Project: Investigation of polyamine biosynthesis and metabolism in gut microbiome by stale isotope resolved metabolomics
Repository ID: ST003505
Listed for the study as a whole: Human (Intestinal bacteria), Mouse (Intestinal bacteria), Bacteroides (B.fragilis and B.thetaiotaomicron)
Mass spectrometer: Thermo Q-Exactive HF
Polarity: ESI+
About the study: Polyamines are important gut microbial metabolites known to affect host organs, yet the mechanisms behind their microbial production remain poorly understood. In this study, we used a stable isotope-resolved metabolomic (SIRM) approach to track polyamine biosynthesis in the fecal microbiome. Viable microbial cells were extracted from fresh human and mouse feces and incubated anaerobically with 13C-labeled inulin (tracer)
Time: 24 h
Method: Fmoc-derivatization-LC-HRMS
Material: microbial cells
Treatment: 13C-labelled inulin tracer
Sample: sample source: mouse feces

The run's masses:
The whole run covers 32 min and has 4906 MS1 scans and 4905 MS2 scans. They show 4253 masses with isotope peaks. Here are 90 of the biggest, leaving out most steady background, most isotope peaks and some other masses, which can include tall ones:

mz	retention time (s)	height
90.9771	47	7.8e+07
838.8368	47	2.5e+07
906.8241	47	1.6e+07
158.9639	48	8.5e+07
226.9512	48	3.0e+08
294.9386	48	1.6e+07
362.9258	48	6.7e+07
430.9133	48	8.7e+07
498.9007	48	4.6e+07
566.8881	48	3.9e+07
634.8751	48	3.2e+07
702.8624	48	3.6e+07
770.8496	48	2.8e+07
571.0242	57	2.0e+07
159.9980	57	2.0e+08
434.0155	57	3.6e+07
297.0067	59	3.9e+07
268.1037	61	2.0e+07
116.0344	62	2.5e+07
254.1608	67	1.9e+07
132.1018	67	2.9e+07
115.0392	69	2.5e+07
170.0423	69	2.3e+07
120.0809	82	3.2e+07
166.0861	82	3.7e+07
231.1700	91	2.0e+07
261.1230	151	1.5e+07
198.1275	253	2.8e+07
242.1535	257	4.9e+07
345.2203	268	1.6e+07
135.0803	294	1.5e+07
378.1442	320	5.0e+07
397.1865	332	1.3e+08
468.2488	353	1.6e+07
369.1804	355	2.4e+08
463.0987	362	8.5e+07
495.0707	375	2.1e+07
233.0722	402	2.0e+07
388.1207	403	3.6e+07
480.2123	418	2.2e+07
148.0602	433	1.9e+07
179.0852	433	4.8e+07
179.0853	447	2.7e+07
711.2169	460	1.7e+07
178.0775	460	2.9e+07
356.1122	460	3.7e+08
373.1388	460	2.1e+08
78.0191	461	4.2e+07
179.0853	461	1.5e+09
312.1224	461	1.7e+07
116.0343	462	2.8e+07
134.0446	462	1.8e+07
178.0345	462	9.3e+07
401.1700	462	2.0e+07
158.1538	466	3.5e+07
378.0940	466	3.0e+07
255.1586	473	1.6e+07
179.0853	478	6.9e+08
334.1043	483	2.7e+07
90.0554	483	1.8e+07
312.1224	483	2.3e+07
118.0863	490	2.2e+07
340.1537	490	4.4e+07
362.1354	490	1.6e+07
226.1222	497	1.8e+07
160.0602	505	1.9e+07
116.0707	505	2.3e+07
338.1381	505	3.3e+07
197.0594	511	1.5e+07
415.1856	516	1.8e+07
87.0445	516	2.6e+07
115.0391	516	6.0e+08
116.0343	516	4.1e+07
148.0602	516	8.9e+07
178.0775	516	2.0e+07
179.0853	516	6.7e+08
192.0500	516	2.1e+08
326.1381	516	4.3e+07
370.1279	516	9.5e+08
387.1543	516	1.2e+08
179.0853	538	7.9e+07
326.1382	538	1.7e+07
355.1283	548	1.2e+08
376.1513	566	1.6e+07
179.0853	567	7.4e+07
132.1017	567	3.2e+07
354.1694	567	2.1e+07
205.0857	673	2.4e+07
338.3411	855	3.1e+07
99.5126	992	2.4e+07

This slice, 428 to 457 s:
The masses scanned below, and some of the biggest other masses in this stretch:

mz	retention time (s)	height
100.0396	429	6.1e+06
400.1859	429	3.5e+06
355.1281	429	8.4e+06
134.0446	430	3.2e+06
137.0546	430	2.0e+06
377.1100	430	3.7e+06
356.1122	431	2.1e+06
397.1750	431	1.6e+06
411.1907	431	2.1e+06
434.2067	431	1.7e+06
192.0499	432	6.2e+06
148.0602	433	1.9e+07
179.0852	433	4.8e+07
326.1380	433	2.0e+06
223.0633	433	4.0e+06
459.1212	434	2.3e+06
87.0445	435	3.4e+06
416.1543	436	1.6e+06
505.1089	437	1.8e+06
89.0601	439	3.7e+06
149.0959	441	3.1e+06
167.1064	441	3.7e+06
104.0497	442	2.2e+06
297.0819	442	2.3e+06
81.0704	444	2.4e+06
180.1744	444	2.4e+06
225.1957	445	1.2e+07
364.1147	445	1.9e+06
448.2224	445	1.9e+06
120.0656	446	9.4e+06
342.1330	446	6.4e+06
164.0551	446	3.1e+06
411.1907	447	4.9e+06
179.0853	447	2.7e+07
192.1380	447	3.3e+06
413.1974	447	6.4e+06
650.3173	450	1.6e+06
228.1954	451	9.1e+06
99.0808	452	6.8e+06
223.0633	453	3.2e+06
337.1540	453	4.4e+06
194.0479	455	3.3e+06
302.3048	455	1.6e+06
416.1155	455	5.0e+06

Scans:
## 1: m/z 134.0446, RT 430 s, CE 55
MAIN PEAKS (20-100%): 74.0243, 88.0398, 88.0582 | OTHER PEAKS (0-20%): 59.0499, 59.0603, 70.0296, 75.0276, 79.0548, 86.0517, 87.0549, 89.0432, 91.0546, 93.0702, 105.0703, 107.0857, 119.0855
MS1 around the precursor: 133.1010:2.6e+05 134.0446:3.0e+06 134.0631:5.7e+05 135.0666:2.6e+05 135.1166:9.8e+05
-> C4H7NO4, seen as [M+H]+; assigned to Aspartic acid, NC(CC(=O)O)C(=O)O. Estimated probability 0.95. Likely class: Carboxylic acids and derivatives.
Peak formulas, by exact mass:
  59.0499 C3H7O+
  74.0243 C2H4NO2+
  88.0398 C3H6NO2+
Candidates for C4H7NO4 [M+H]+, with the chance of each:
  Aspartic acid, NC(CC(=O)O)C(=O)O, p=95%
  other, p=5%

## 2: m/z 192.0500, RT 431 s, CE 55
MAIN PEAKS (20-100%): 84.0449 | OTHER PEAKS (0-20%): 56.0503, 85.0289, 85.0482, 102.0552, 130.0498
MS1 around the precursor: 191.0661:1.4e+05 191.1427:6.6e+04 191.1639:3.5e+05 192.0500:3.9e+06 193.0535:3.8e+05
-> Ion formula C6H10NO6+; adduct and structure open. Estimated probability 1.00. Likely class: Carboxylic acids and derivatives.
Peak formulas, by exact mass:
  56.0503 C3H6N+
  84.0449 C4H6NO+
  102.0552 C4H8NO2+
  130.0498 C5H8NO3+

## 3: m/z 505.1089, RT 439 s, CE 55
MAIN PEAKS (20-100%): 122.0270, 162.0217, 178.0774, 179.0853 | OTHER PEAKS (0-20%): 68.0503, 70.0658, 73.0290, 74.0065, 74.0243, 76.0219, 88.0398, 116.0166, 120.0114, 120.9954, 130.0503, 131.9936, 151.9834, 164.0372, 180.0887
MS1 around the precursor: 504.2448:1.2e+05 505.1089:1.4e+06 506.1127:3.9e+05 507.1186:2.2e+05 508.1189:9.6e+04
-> Candidate ion formulas, none certain: C23H25N2O7S2+, score 0.27.

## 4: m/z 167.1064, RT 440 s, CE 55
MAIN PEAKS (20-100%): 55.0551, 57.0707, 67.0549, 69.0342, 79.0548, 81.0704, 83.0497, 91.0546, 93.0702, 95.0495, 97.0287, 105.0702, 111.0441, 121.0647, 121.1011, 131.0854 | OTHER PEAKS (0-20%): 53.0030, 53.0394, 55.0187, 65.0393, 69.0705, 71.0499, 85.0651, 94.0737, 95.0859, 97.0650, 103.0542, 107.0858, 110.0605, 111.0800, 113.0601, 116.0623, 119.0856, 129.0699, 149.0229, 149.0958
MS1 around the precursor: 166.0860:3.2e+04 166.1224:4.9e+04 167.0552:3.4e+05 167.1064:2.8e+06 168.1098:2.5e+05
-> Likely formula C10H14O2 ([M+H]+, ion C10H15O2+). Estimated probability 0.97.
Peak formulas, by exact mass:
  53.0030 C3HO+
  53.0394 C4H5+
  55.0551 C4H7+
  57.0707 C4H9+
  65.0393 C5H5+
  67.0549 C5H7+
  69.0342 C4H5O+
  69.0705 C5H9+
  79.0548 C6H7+
  81.0704 C6H9+
  83.0497 C5H7O+
  85.0651 C5H9O+
  91.0546 C7H7+
  93.0702 C7H9+
  95.0495 C6H7O+
  97.0287 C5H5O2+
  97.0650 C6H9O+
  105.0702 C8H9+
  107.0858 C8H11+
  111.0441 C6H7O2+
  113.0601 C6H9O2+
  119.0856 C9H11+
  121.0647 C8H9O+
  121.1011 C9H13+
  131.0854 C10H11+
  149.0958 C10H13O+
Candidates for C10H14O2 [M+H]+, with the chance of each:
  6-Pentyl-2H-pyran-2-one, CCCCCc1cccc(=O)o1, p=24%
  4-(4-methylpent-3-enyl)-2H-furan-5-one, CC(C)=CCCC1=CCOC1=O, p=17%
  3-methyl-2-(3-methylbut-2-enyl)-2H-furan-5-one, CC(C)=CCC1OC(=O)C=C1C, p=9%
  2-(2-methylbutyl)cyclopent-4-ene-1,3-dione, CCC(C)CC1C(=O)C=CC1=O, p=5%
  other, p=45%

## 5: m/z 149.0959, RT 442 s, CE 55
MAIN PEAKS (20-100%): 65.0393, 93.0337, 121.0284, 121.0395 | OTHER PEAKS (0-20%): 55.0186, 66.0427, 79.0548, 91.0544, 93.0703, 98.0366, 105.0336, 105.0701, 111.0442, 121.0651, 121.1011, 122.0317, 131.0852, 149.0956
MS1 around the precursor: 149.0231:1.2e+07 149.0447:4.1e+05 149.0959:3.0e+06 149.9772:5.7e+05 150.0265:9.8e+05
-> Elutes with scan 4, and together they fit one molecule, C10H14O2, as [M+H]+ there and [M+H-H2O]+ here. So this ion is probably C10H13O+.

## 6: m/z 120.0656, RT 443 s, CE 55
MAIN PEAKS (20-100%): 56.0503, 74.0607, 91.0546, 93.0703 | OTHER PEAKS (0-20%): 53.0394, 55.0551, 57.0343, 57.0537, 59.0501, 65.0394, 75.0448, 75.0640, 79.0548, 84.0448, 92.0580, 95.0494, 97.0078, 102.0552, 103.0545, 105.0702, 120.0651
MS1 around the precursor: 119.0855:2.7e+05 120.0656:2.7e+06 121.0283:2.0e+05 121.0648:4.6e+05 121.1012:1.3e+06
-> Likely threonine, CC(O)C(N)C(=O)O (C4H9NO3, [M+H]+). Estimated probability 0.75. Likely class: Carboxylic acids and derivatives.
Peak formulas, by exact mass:
  56.0503 C3H6N+
  57.0343 C3H5O+
  74.0607 C3H8NO+
  84.0448 C4H6NO+
  102.0552 C4H8NO2+
  120.0651 C4H10NO3+ (precursor)
Candidates for C4H9NO3 [M+H]+, with the chance of each:
  threonine, CC(O)C(N)C(=O)O, p=75%
  Homoserine, NC(CCO)C(=O)O, p=5%
  other, p=20%

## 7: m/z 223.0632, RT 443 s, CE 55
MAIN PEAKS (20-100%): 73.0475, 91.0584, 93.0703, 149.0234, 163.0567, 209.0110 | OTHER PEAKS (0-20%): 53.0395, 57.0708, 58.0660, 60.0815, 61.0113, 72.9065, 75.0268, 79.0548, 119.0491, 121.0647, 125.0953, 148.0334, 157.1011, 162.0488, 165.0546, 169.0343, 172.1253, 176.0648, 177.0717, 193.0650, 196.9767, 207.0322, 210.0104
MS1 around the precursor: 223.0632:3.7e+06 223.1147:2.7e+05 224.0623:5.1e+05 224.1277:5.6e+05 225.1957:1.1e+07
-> Low-mass fragments fit 121.0647 C8H9O+, 119.0491 C8H7O+, 93.0703 C7H9+, 79.0548 C6H7+.

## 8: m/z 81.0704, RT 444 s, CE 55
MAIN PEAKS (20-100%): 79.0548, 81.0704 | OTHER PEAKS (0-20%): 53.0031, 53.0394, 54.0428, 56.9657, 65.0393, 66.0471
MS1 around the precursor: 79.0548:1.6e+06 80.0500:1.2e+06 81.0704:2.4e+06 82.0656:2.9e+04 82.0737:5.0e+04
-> Neutral losses: C2H4 to 53.0394. Low-mass fragments fit 79.0548 C6H7+.

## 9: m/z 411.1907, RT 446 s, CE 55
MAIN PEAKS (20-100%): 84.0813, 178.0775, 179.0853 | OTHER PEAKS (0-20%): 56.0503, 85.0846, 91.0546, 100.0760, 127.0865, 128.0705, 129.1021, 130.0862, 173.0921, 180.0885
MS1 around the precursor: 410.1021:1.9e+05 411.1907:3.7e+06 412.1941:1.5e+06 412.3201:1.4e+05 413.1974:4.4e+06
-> Likely formula C23H26N2O5 ([M+H]+, ion C23H27N2O5+). Estimated probability 0.98. Likely class: Fluorenes.
Peak formulas, by exact mass:
  84.0813 C5H10N+
  100.0760 C5H10NO+
  127.0865 C6H11N2O+
  128.0705 C6H10NO2+
  129.1021 C6H13N2O+
  130.0862 C6H12NO2+
  178.0775 C14H10+•
  179.0853 C14H11+
Candidates for C23H26N2O5 [M+H]+, with the chance of each:
  CC(=O)NCCCCC(NC(=O)OCC1c2ccccc2-c2ccccc21)C(=O)O, p=26%
  CC(=O)NC(CCCCNC(=O)OCC1c2ccccc2-c2ccccc21)C(=O)O (in silico), p=9%
  other, p=65%

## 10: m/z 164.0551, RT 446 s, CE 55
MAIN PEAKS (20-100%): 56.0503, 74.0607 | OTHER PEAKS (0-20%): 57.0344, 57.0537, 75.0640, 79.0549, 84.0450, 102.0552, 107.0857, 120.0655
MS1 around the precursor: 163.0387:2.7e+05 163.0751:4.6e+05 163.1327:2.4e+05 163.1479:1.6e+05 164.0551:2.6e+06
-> Likely formula C5H9NO5 ([M+H]+, ion C5H10NO5+). Estimated probability 0.99. Likely class: Carboxylic acids and derivatives.
Peak formulas, by exact mass:
  56.0503 C3H6N+
  57.0344 C3H5O+
  74.0607 C3H8NO+
  102.0552 C4H8NO2+
Candidates for C5H9NO5 [M+H]+, with the chance of each:
  2-(carboxyamino)-3-hydroxybutanoic acid, CC(O)C(NC(=O)O)C(=O)O, p=26%
  2-amino-3-carboxyoxybutanoic acid, CC(OC(=O)O)C(N)C(=O)O, p=8%
  CC(O)C(N)C(=O)OC(=O)O (in silico), p=5%
  other, p=61%

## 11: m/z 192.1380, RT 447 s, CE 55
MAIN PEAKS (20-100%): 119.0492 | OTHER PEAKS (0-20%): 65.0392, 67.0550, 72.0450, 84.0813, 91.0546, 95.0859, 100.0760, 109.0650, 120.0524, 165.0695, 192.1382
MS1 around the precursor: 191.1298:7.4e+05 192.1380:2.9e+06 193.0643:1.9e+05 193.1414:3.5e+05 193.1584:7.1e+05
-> Ion formula C12H18NO+; adduct and structure open. Estimated probability 1.00. Likely class: Benzene and substituted derivatives.
Peak formulas, by exact mass:
  72.0450 C3H6NO+
  84.0813 C5H10N+
  91.0546 C7H7+
  100.0760 C5H10NO+
  109.0650 C7H9O+
  119.0492 C8H7O+
  192.1382 C12H18NO+ (precursor)

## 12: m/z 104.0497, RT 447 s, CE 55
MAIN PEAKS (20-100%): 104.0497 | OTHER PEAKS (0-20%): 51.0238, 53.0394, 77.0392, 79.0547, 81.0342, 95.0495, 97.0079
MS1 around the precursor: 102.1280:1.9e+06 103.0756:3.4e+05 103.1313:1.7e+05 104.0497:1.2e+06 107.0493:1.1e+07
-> Ion formula C7H6N+; adduct and structure open.

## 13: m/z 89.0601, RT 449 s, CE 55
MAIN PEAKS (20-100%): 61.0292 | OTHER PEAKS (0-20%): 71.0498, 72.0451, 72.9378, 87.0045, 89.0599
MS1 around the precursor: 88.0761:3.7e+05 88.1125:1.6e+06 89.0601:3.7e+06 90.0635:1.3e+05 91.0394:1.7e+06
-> Likely formula C4H8O2 ([M+H]+, ion C4H9O2+). Estimated probability 0.76.
Peak formulas, by exact mass:
  61.0292 C2H5O2+
  89.0599 C4H9O2+ (precursor)
Candidates for C4H8O2 [M+H]+, with the chance of each:
  Ethyl acetate, CCOC(C)=O, p=41%
  2-methoxy-3-methyloxirane, COC1OC1C, p=5%
  2-methyloxetan-2-ol, CC1(O)CCO1, p=4%
  other, p=50%

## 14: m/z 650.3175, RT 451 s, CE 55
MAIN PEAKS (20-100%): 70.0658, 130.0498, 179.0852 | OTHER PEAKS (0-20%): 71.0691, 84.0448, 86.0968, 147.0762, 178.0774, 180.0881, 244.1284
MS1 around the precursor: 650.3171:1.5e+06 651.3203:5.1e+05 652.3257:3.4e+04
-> Low-mass fragments fit 130.0498 C5H8NO3+, 86.0968 C5H12N+, 84.0448 C4H6NO+.

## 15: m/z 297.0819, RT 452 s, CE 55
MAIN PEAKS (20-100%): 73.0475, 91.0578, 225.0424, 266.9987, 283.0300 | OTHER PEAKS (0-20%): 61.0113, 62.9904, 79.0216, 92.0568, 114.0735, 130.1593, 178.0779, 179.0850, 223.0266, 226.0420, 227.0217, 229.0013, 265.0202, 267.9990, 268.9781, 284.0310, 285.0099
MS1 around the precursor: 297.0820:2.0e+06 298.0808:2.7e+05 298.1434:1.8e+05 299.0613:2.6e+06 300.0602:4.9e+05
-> Likely siloxane background ion. Estimated probability 0.95.

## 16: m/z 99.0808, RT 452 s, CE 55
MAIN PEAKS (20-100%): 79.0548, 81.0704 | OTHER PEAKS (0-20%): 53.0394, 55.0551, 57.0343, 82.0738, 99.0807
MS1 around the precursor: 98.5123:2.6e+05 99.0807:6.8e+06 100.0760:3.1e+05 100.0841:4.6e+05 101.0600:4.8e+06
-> Likely formula C6H10O ([M+H]+, ion C6H11O+). Estimated probability 0.79.
Peak formulas, by exact mass:
  55.0551 C4H7+
  57.0343 C3H5O+
  81.0704 C6H9+
  99.0807 C6H11O+ (precursor)
Candidates for C6H10O [M+H]+, with the chance of each:
  Cyclohexanone, O=C1CCCCC1, p=25%
  3-methylcyclopentanone, CC1CCC(=O)C1, p=8%
  4-hexen-3-one, CC=CC(=O)CC, p=7%
  other, p=60%

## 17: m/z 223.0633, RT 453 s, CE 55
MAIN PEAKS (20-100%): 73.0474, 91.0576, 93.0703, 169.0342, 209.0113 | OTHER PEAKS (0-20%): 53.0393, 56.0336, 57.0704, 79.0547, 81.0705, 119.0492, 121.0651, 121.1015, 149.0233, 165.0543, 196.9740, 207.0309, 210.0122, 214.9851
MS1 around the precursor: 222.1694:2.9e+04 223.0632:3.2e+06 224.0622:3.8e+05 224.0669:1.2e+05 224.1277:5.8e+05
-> Low-mass fragments fit 121.0651 C8H9O+, 93.0703 C7H9+, 79.0547 C6H7+.

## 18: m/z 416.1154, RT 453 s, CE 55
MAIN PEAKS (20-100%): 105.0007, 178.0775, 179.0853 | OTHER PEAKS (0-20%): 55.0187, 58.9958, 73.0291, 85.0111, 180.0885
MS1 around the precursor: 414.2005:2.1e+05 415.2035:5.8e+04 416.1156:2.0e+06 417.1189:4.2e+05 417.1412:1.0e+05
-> Ion formula C21H22NO6S+; adduct and structure open. Estimated probability 0.97. Likely class: Fluorenes.
Peak formulas, by exact mass:
  105.0007 C3H5O2S+
  178.0775 C14H10+•
  179.0853 C14H11+

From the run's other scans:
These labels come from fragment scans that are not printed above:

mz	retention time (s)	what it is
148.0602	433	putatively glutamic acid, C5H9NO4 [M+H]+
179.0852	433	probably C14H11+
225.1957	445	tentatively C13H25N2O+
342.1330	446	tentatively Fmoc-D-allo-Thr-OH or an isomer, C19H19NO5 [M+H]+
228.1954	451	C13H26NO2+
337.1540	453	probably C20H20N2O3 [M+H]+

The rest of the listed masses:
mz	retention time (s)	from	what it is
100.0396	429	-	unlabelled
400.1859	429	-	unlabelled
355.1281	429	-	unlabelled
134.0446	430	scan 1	Aspartic acid, C4H7NO4 [M+H]+
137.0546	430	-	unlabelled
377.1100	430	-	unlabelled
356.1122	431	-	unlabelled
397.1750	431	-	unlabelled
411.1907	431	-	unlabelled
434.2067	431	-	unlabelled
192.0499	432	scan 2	C6H10NO6+
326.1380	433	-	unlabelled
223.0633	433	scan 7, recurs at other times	unlabelled (perhaps background, or a peak's tail)
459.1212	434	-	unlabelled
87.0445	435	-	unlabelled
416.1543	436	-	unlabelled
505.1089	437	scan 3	unlabelled
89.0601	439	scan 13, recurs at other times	probably C4H8O2 [M+H]+ (perhaps background, or a peak's tail)
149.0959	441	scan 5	probably C10H13O+ (the spectrum may be mixed)
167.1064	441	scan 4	probably C10H14O2 [M+H]+
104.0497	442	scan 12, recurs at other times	probably C7H6N+ (perhaps background, or a peak's tail)
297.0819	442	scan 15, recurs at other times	probably a siloxane background ion (perhaps background, or a peak's tail)
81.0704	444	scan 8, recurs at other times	unlabelled (perhaps background, or a peak's tail)
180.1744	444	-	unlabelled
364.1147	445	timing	probably [M+Na]+ of the molecule that gives 342.1330 (tentatively Fmoc-D-allo-Thr-OH or an isomer)
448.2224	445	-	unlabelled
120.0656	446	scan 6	likely threonine, C4H9NO3 [M+H]+
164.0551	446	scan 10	probably C5H9NO5 [M+H]+
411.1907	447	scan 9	probably C23H26N2O5 [M+H]+
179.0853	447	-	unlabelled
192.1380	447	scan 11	C12H18NO+
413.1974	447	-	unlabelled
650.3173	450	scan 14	unlabelled
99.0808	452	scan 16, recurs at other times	probably C6H10O [M+H]+ (perhaps background, or a peak's tail)
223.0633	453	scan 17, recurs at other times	unlabelled (perhaps background, or a peak's tail)
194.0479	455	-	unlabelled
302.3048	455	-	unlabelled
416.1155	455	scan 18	C21H22NO6S+

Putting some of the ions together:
- At 446 s, 2 masses probably come from one molecule, tentatively Fmoc-D-allo-Thr-OH or an isomer (C19H19NO5): 342.1330 [M+H]+ and 364.1147 [M+Na]+.